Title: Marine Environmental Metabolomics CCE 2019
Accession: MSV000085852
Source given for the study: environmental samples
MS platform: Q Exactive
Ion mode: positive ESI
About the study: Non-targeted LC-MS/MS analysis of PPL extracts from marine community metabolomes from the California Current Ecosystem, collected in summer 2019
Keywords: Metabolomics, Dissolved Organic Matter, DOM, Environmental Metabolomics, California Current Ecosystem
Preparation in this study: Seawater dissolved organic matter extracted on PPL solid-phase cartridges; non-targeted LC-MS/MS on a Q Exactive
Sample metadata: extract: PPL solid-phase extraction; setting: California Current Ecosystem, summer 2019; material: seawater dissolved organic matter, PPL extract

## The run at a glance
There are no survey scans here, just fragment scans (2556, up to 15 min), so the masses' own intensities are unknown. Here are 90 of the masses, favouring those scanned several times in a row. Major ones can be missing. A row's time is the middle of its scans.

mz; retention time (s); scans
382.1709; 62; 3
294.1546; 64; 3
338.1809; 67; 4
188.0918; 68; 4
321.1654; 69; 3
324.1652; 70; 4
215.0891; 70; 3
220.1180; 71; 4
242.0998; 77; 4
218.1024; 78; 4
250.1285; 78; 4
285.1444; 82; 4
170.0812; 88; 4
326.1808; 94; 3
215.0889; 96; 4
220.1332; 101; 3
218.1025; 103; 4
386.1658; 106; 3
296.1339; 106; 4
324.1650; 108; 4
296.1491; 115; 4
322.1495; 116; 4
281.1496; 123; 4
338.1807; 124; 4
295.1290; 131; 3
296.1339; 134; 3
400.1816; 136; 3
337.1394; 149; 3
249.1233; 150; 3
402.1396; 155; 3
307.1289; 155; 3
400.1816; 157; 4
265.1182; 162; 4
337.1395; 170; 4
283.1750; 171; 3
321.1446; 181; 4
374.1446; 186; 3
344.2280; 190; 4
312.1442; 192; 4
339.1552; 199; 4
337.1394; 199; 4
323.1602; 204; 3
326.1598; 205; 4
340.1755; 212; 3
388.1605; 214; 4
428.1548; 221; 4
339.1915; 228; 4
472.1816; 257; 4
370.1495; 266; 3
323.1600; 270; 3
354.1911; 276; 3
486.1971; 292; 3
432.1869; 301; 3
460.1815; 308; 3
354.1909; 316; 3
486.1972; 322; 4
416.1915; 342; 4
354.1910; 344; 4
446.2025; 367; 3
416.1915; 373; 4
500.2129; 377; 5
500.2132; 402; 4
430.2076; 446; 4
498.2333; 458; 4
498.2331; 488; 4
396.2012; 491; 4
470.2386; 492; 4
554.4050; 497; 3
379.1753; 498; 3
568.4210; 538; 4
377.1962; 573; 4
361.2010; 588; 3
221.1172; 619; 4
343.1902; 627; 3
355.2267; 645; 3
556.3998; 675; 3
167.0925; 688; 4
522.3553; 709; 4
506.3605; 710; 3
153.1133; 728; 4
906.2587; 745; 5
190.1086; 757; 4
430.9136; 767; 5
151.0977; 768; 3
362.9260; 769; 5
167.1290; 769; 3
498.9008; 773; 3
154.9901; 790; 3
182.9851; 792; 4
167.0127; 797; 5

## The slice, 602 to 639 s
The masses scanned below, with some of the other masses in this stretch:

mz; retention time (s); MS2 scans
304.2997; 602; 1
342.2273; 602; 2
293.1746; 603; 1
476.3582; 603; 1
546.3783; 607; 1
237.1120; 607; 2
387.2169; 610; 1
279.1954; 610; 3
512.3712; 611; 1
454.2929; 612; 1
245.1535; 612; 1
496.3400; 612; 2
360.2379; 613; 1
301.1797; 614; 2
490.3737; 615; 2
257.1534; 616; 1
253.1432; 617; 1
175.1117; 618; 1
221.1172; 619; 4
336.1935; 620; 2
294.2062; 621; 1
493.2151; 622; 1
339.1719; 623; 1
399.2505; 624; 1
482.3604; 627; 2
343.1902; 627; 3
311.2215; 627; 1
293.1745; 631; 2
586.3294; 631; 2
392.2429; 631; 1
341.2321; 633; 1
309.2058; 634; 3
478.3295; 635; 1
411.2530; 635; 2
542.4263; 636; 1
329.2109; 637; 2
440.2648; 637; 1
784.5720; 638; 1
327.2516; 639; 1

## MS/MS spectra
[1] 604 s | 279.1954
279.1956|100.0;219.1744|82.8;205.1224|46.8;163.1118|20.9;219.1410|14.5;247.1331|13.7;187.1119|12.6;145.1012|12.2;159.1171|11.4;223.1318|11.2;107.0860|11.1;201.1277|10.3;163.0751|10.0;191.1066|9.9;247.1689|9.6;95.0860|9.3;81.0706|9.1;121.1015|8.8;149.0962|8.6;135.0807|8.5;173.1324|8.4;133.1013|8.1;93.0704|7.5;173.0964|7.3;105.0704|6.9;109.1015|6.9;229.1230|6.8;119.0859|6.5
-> Composition C17H27O3+; not identified further.
Peak formulas, by exact mass:
279.1956 precursor
219.1744 C15H23O+
205.1224 C13H17O2+
201.1277 C14H17O+
191.1066 C12H15O2+
173.1324 C13H17+
163.1118 C11H15O+
163.0751 C10H11O2+
159.1171 C12H15+
149.0962 C10H13O+
135.0807 C9H11O+
133.1013 C10H13+
121.1015 C9H13+
119.0859 C9H11+
109.1015 C8H13+
107.0860 C8H11+
105.0704 C8H9+
95.0860 C7H11+
93.0704 C7H9+
81.0706 C6H9+

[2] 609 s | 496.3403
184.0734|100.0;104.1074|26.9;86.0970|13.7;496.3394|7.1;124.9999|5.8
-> lysophosphatidylcholine; LPC 16:0; C24H50NO7P; [M+H]+.
Peak formulas, by exact mass:
496.3394 precursor
184.0734 C5H15NO4P+
124.9999 C2H6O4P+
104.1074 C5H14NO+
86.0970 C5H12N+

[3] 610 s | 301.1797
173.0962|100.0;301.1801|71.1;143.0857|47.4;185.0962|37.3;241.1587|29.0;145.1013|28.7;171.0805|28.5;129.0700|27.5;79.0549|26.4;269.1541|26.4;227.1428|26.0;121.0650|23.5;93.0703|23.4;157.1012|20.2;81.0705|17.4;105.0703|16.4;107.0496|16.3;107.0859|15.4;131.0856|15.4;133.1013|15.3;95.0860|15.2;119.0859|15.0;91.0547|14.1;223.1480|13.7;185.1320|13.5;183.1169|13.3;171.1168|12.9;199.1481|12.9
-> Composition C19H25O3+; not identified further.
Peak formulas, by exact mass:
301.1801 precursor
269.1541 C18H21O2+
241.1587 C17H21O+
227.1428 C16H19O+
223.1480 C17H19+
199.1481 C15H19+
185.0962 C13H13O+
183.1169 C14H15+
173.0962 C12H13O+
171.1168 C13H15+
171.0805 C12H11O+
157.1012 C12H13+
143.0857 C11H11+
133.1013 C10H13+
131.0856 C10H11+
129.0700 C10H9+
121.0650 C8H9O+
119.0859 C9H11+
107.0859 C8H11+
107.0496 C7H7O+
105.0703 C8H9+
95.0860 C7H11+
93.0703 C7H9+
91.0547 C7H7+
81.0705 C6H9+
79.0549 C6H7+

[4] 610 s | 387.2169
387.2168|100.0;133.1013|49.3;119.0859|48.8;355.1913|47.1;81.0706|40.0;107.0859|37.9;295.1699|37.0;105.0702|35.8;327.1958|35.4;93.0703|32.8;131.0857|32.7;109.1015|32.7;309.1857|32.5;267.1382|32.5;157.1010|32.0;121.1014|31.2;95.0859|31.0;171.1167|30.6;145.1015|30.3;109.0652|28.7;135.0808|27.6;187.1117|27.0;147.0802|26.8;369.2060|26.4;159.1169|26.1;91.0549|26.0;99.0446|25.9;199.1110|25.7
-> Composition C23H31O5+; not identified further.
Peak formulas, by exact mass:
387.2168 precursor
369.2060 C23H29O4+
355.1913 C22H27O4+
327.1958 C21H27O3+
309.1857 C21H25O2+
295.1699 C20H23O2+
267.1382 C18H19O2+
187.1117 C13H15O+
171.1167 C13H15+
159.1169 C12H15+
157.1010 C12H13+
147.0802 C10H11O+
135.0808 C9H11O+
133.1013 C10H13+
131.0857 C10H11+
121.1014 C9H13+
119.0859 C9H11+
109.1015 C8H13+
109.0652 C7H9O+
107.0859 C8H11+
105.0702 C8H9+
99.0446 C5H7O2+
95.0859 C7H11+
93.0703 C7H9+
91.0549 C7H7+
81.0706 C6H9+

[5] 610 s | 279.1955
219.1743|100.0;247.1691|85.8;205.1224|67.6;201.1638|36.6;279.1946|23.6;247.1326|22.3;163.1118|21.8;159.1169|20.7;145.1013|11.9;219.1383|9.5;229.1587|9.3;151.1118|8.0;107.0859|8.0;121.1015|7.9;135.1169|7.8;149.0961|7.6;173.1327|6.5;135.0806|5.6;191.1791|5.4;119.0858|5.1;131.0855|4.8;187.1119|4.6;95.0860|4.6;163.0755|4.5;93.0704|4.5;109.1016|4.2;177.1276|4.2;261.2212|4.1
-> Composition C17H27O3+; not identified further.
Peak formulas, by exact mass:
279.1946 precursor
247.1691 C16H23O2+
229.1587 C16H21O+
219.1743 C15H23O+
219.1383 C14H19O2+
205.1224 C13H17O2+
201.1638 C15H21+
191.1791 C14H23+
177.1276 C12H17O+
173.1327 C13H17+
163.1118 C11H15O+
163.0755 C10H11O2+
159.1169 C12H15+
151.1118 C10H15O+
149.0961 C10H13O+
135.1169 C10H15+
135.0806 C9H11O+
131.0855 C10H11+
121.1015 C9H13+
119.0858 C9H11+
109.1016 C8H13+
107.0859 C8H11+
95.0860 C7H11+
93.0704 C7H9+

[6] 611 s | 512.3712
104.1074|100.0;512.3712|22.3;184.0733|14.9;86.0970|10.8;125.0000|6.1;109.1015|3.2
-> Composition C25H55NO7P+; not identified further. Class: Glycerophospholipids.
Peak formulas, by exact mass:
512.3712 precursor
184.0733 C5H15NO4P+
125.0000 C2H6O4P+
104.1074 C5H14NO+
86.0970 C5H12N+

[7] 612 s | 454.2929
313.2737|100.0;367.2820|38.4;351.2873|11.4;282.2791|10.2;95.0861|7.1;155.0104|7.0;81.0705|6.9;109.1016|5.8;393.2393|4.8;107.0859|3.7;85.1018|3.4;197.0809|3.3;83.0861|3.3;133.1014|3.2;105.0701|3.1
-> [M+H]+ of LPE 16:0, C21H44NO7P (rule-based lipid annotation).
Peak formulas, by exact mass:
313.2737 C19H37O3+
282.2791 C18H36NO+
155.0104 C3H8O5P+
109.1016 C8H13+
95.0861 C7H11+
81.0705 C6H9+

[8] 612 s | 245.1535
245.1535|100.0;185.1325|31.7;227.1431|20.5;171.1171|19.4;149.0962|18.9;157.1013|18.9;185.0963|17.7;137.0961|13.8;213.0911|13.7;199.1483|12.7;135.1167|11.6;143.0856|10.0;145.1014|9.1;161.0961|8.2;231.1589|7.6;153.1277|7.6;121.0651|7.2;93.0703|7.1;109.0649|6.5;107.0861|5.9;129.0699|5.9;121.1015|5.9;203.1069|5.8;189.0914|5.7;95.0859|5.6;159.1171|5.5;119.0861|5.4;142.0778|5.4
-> Composition C16H21O2+; not identified further.
Peak formulas, by exact mass:
245.1535 precursor
227.1431 C16H19O+
203.1069 C13H15O2+
199.1483 C15H19+
189.0914 C12H13O2+
185.1325 C14H17+
185.0963 C13H13O+
171.1171 C13H15+
161.0961 C11H13O+
159.1171 C12H15+
157.1013 C12H13+
153.1277 C10H17O+
149.0962 C10H13O+
143.0856 C11H11+
142.0778 C11H10+•
137.0961 C9H13O+
135.1167 C10H15+
129.0699 C10H9+
121.1015 C9H13+
121.0651 C8H9O+
119.0861 C9H11+
109.0649 C7H9O+
107.0861 C8H11+
95.0859 C7H11+
93.0703 C7H9+

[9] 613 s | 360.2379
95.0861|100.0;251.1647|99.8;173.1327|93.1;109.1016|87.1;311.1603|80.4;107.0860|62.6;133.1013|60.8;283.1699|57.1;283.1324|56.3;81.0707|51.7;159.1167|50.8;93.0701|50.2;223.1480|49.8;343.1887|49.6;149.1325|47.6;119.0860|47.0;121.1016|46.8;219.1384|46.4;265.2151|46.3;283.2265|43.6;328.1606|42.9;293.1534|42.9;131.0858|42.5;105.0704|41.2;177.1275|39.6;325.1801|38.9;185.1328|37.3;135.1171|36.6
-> Ion C18H34NO6+, likely [M+NH4]+ of C18H30O6; structure open.
Peak formulas, by exact mass:
251.1647 C15H23O3+
185.1328 C14H17+
177.1275 C12H17O+
173.1327 C13H17+
159.1167 C12H15+
149.1325 C11H17+
135.1171 C10H15+
133.1013 C10H13+
131.0858 C10H11+
121.1016 C9H13+
119.0860 C9H11+
109.1016 C8H13+
107.0860 C8H11+
105.0704 C8H9+
95.0861 C7H11+
93.0701 C7H9+
81.0707 C6H9+

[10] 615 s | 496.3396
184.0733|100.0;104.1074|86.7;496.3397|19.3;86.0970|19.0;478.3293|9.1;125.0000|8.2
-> Lipid: LPC 16:0 (C24H50NO7P, [M+H]+).
Peak formulas, by exact mass:
496.3397 precursor
478.3293 C24H49NO6P+
184.0733 C5H15NO4P+
125.0000 C2H6O4P+
104.1074 C5H14NO+
86.0970 C5H12N+

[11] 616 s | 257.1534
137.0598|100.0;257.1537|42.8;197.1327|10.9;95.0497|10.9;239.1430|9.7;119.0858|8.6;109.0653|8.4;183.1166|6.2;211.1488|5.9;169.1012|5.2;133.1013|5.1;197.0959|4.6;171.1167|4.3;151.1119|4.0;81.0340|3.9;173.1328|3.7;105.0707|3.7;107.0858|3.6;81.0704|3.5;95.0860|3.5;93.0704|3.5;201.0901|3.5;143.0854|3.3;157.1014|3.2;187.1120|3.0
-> Composition C17H21O2+; not identified further.
Peak formulas, by exact mass:
257.1537 precursor
239.1430 C17H19O+
211.1488 C16H19+
197.1327 C15H17+
197.0959 C14H13O+
183.1166 C14H15+
171.1167 C13H15+
169.1012 C13H13+
137.0598 C8H9O2+
133.1013 C10H13+
119.0858 C9H11+
109.0653 C7H9O+
95.0497 C6H7O+

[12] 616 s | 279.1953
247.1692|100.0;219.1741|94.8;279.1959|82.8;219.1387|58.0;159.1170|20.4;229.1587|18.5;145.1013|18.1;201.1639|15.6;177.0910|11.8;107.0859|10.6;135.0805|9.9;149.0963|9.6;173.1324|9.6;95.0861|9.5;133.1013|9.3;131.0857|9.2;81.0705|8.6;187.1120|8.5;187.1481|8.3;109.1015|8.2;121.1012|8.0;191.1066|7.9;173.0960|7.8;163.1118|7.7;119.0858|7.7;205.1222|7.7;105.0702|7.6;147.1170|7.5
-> Composition C17H27O3+; not identified further.
Peak formulas, by exact mass:
279.1959 precursor
247.1692 C16H23O2+
229.1587 C16H21O+
219.1741 C15H23O+
219.1387 C14H19O2+
205.1222 C13H17O2+
201.1639 C15H21+
191.1066 C12H15O2+
187.1481 C14H19+
177.0910 C11H13O2+
173.1324 C13H17+
163.1118 C11H15O+
159.1170 C12H15+
149.0963 C10H13O+
147.1170 C11H15+
135.0805 C9H11O+
133.1013 C10H13+
131.0857 C10H11+
121.1012 C9H13+
119.0858 C9H11+
109.1015 C8H13+
107.0859 C8H11+
105.0702 C8H9+
95.0861 C7H11+
81.0705 C6H9+

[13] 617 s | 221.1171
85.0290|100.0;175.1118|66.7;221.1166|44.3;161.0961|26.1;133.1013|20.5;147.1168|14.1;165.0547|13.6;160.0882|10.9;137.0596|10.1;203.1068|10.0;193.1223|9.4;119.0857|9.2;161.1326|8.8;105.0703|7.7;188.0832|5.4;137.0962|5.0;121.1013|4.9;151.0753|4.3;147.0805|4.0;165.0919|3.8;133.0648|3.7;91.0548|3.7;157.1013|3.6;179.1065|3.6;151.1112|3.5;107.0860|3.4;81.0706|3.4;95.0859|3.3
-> Composition C13H17O3+; not identified further.
Peak formulas, by exact mass:
221.1166 precursor
203.1068 C13H15O2+
193.1223 C12H17O2+
175.1118 C12H15O+
165.0547 C9H9O3+
161.0961 C11H13O+
160.0882 C11H12O+•
151.0753 C9H11O2+
147.1168 C11H15+
137.0962 C9H13O+
137.0596 C8H9O2+
133.1013 C10H13+
121.1013 C9H13+
119.0857 C9H11+
105.0703 C8H9+
85.0290 C4H5O2+

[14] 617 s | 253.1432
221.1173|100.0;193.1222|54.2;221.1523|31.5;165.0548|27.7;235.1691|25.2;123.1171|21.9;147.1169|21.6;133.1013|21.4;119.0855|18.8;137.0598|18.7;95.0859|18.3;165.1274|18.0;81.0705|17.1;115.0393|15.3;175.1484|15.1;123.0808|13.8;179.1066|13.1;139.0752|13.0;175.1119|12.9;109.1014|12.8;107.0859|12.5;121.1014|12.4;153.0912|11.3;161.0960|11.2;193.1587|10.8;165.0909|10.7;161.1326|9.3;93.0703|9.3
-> Composition C14H21O4+; not identified further.
Peak formulas, by exact mass:
221.1173 C13H17O3+
193.1222 C12H17O2+
179.1066 C11H15O2+
175.1484 C13H19+
175.1119 C12H15O+
165.1274 C11H17O+
165.0909 C10H13O2+
165.0548 C9H9O3+
161.1326 C12H17+
161.0960 C11H13O+
153.0912 C9H13O2+
147.1169 C11H15+
139.0752 C8H11O2+
137.0598 C8H9O2+
133.1013 C10H13+
123.1171 C9H15+
123.0808 C8H11O+
121.1014 C9H13+
119.0855 C9H11+
115.0393 C5H7O3+
109.1014 C8H13+
107.0859 C8H11+
95.0859 C7H11+
93.0703 C7H9+
81.0705 C6H9+

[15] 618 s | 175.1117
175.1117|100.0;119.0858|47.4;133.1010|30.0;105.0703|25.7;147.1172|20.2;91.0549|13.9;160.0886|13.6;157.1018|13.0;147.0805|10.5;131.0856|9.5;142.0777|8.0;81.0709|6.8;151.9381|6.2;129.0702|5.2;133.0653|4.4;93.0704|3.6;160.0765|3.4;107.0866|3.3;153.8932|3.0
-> Composition C12H15O+; not identified further.
Peak formulas, by exact mass:
175.1117 precursor
160.0886 C11H12O+•
157.1018 C12H13+
147.1172 C11H15+
147.0805 C10H11O+
142.0777 C11H10+•
133.1010 C10H13+
133.0653 C9H9O+
131.0856 C10H11+
129.0702 C10H9+
119.0858 C9H11+
107.0866 C8H11+
105.0703 C8H9+
93.0704 C7H9+
91.0549 C7H7+
81.0709 C6H9+

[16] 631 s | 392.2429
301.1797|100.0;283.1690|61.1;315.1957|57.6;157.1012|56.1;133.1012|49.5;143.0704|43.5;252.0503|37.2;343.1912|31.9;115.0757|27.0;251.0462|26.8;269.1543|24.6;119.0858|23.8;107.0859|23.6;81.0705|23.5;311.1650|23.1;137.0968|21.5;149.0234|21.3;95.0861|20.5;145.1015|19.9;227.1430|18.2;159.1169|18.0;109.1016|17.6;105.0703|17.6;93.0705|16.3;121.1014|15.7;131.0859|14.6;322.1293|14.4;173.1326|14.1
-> Composition C22H34NO5+; not identified further.
Possible structures for C22H30O5 [M+NH4]+ (probability):
19% C=C1CC23CC1C(=O)CC2C1(C)CCCC(C)(C(=O)OC)C1C3C(=O)OC
81% not listed
Peak formulas, by exact mass:
343.1912 C21H27O4+
315.1957 C20H27O3+
311.1650 C20H23O3+
301.1797 C19H25O3+
227.1430 C16H19O+
173.1326 C13H17+
159.1169 C12H15+
157.1012 C12H13+
149.0234 C8H5O3+
143.0704 C7H11O3+
137.0968 C9H13O+
133.1012 C10H13+
131.0859 C10H11+
121.1014 C9H13+
119.0858 C9H11+
115.0757 C6H11O2+
109.1016 C8H13+
107.0859 C8H11+
105.0703 C8H9+
95.0861 C7H11+
93.0705 C7H9+
81.0705 C6H9+

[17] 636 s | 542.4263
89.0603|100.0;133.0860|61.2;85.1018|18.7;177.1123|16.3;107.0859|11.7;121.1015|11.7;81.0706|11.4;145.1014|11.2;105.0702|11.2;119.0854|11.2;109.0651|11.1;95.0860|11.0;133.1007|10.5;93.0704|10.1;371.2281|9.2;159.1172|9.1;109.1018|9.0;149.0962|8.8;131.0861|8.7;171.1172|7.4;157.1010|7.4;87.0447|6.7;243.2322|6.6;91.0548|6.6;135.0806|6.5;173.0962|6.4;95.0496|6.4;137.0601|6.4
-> Ion C27H60NO9+, likely [M+NH4]+ of C27H56O9; structure open. Class: Organooxygen compounds.
Possible structures for C27H56O9 [M+NH4]+ (probability):
52% CCCCCCCCCCCOCCOCCOCCOCCOCCOCCOCCOCCO
48% not listed
Peak formulas, by exact mass:
371.2281 C16H35O9+
243.2322 C15H31O2+
177.1123 C8H17O4+
173.0962 C12H13O+
171.1172 C13H15+
159.1172 C12H15+
157.1010 C12H13+
149.0962 C10H13O+
137.0601 C8H9O2+
135.0806 C9H11O+
133.1007 C10H13+
133.0860 C6H13O3+
131.0861 C10H11+
121.1015 C9H13+
119.0854 C9H11+
109.1018 C8H13+
109.0651 C7H9O+
107.0859 C8H11+
105.0702 C8H9+
95.0860 C7H11+
95.0496 C6H7O+
93.0704 C7H9+
91.0548 C7H7+
89.0603 C4H9O2+
87.0447 C4H7O2+
85.1018 C6H13+
81.0706 C6H9+

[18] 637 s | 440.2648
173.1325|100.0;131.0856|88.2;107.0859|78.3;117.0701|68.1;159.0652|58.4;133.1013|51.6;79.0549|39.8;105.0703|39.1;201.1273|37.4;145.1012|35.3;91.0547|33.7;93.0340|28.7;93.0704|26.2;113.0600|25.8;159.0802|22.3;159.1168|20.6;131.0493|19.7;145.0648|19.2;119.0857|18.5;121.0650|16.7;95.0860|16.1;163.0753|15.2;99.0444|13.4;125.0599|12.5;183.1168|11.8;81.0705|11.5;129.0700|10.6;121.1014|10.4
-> Ion C23H38NO7+, likely [M+NH4]+ of C23H34O7; structure open.
Peak formulas, by exact mass:
201.1273 C14H17O+
183.1168 C14H15+
173.1325 C13H17+
163.0753 C10H11O2+
159.1168 C12H15+
159.0802 C11H11O+
159.0652 C7H11O4+
145.0648 C10H9O+
133.1013 C10H13+
131.0856 C10H11+
131.0493 C9H7O+
129.0700 C10H9+
125.0599 C7H9O2+
121.1014 C9H13+
121.0650 C8H9O+
119.0857 C9H11+
117.0701 C9H9+
113.0600 C6H9O2+
107.0859 C8H11+
105.0703 C8H9+
99.0444 C5H7O2+
95.0860 C7H11+
93.0704 C7H9+
93.0340 C6H5O+
91.0547 C7H7+
81.0705 C6H9+
79.0549 C6H7+

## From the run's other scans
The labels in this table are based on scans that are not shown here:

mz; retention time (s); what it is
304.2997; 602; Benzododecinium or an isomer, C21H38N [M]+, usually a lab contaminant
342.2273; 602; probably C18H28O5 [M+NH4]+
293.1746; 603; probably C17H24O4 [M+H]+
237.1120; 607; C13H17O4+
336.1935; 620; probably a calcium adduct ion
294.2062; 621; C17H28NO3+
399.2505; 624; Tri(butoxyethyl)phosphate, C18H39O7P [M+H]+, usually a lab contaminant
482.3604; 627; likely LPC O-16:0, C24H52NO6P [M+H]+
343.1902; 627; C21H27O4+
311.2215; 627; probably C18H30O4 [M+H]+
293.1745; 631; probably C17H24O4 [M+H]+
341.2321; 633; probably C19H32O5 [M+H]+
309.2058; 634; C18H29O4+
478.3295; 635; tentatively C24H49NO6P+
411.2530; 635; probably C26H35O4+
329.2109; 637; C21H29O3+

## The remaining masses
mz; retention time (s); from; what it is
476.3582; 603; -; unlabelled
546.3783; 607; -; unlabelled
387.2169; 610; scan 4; C23H31O5+
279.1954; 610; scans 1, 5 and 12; C17H27O3+
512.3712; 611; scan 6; C25H55NO7P+
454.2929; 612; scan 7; LPE 16:0, C21H44NO7P [M+H]+
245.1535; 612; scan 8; C16H21O2+
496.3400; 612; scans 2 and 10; LPC 16:0, C24H50NO7P [M+H]+
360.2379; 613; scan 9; probably C18H30O6 [M+NH4]+
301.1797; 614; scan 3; C19H25O3+
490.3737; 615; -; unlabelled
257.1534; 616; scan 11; C17H21O2+
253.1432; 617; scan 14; C14H21O4+
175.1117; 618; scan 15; C12H15O+
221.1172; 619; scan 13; C13H17O3+
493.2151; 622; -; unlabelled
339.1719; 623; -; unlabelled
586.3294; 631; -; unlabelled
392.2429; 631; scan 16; C22H34NO5+
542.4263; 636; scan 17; probably C27H56O9 [M+NH4]+
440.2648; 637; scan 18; probably C23H34O7 [M+NH4]+
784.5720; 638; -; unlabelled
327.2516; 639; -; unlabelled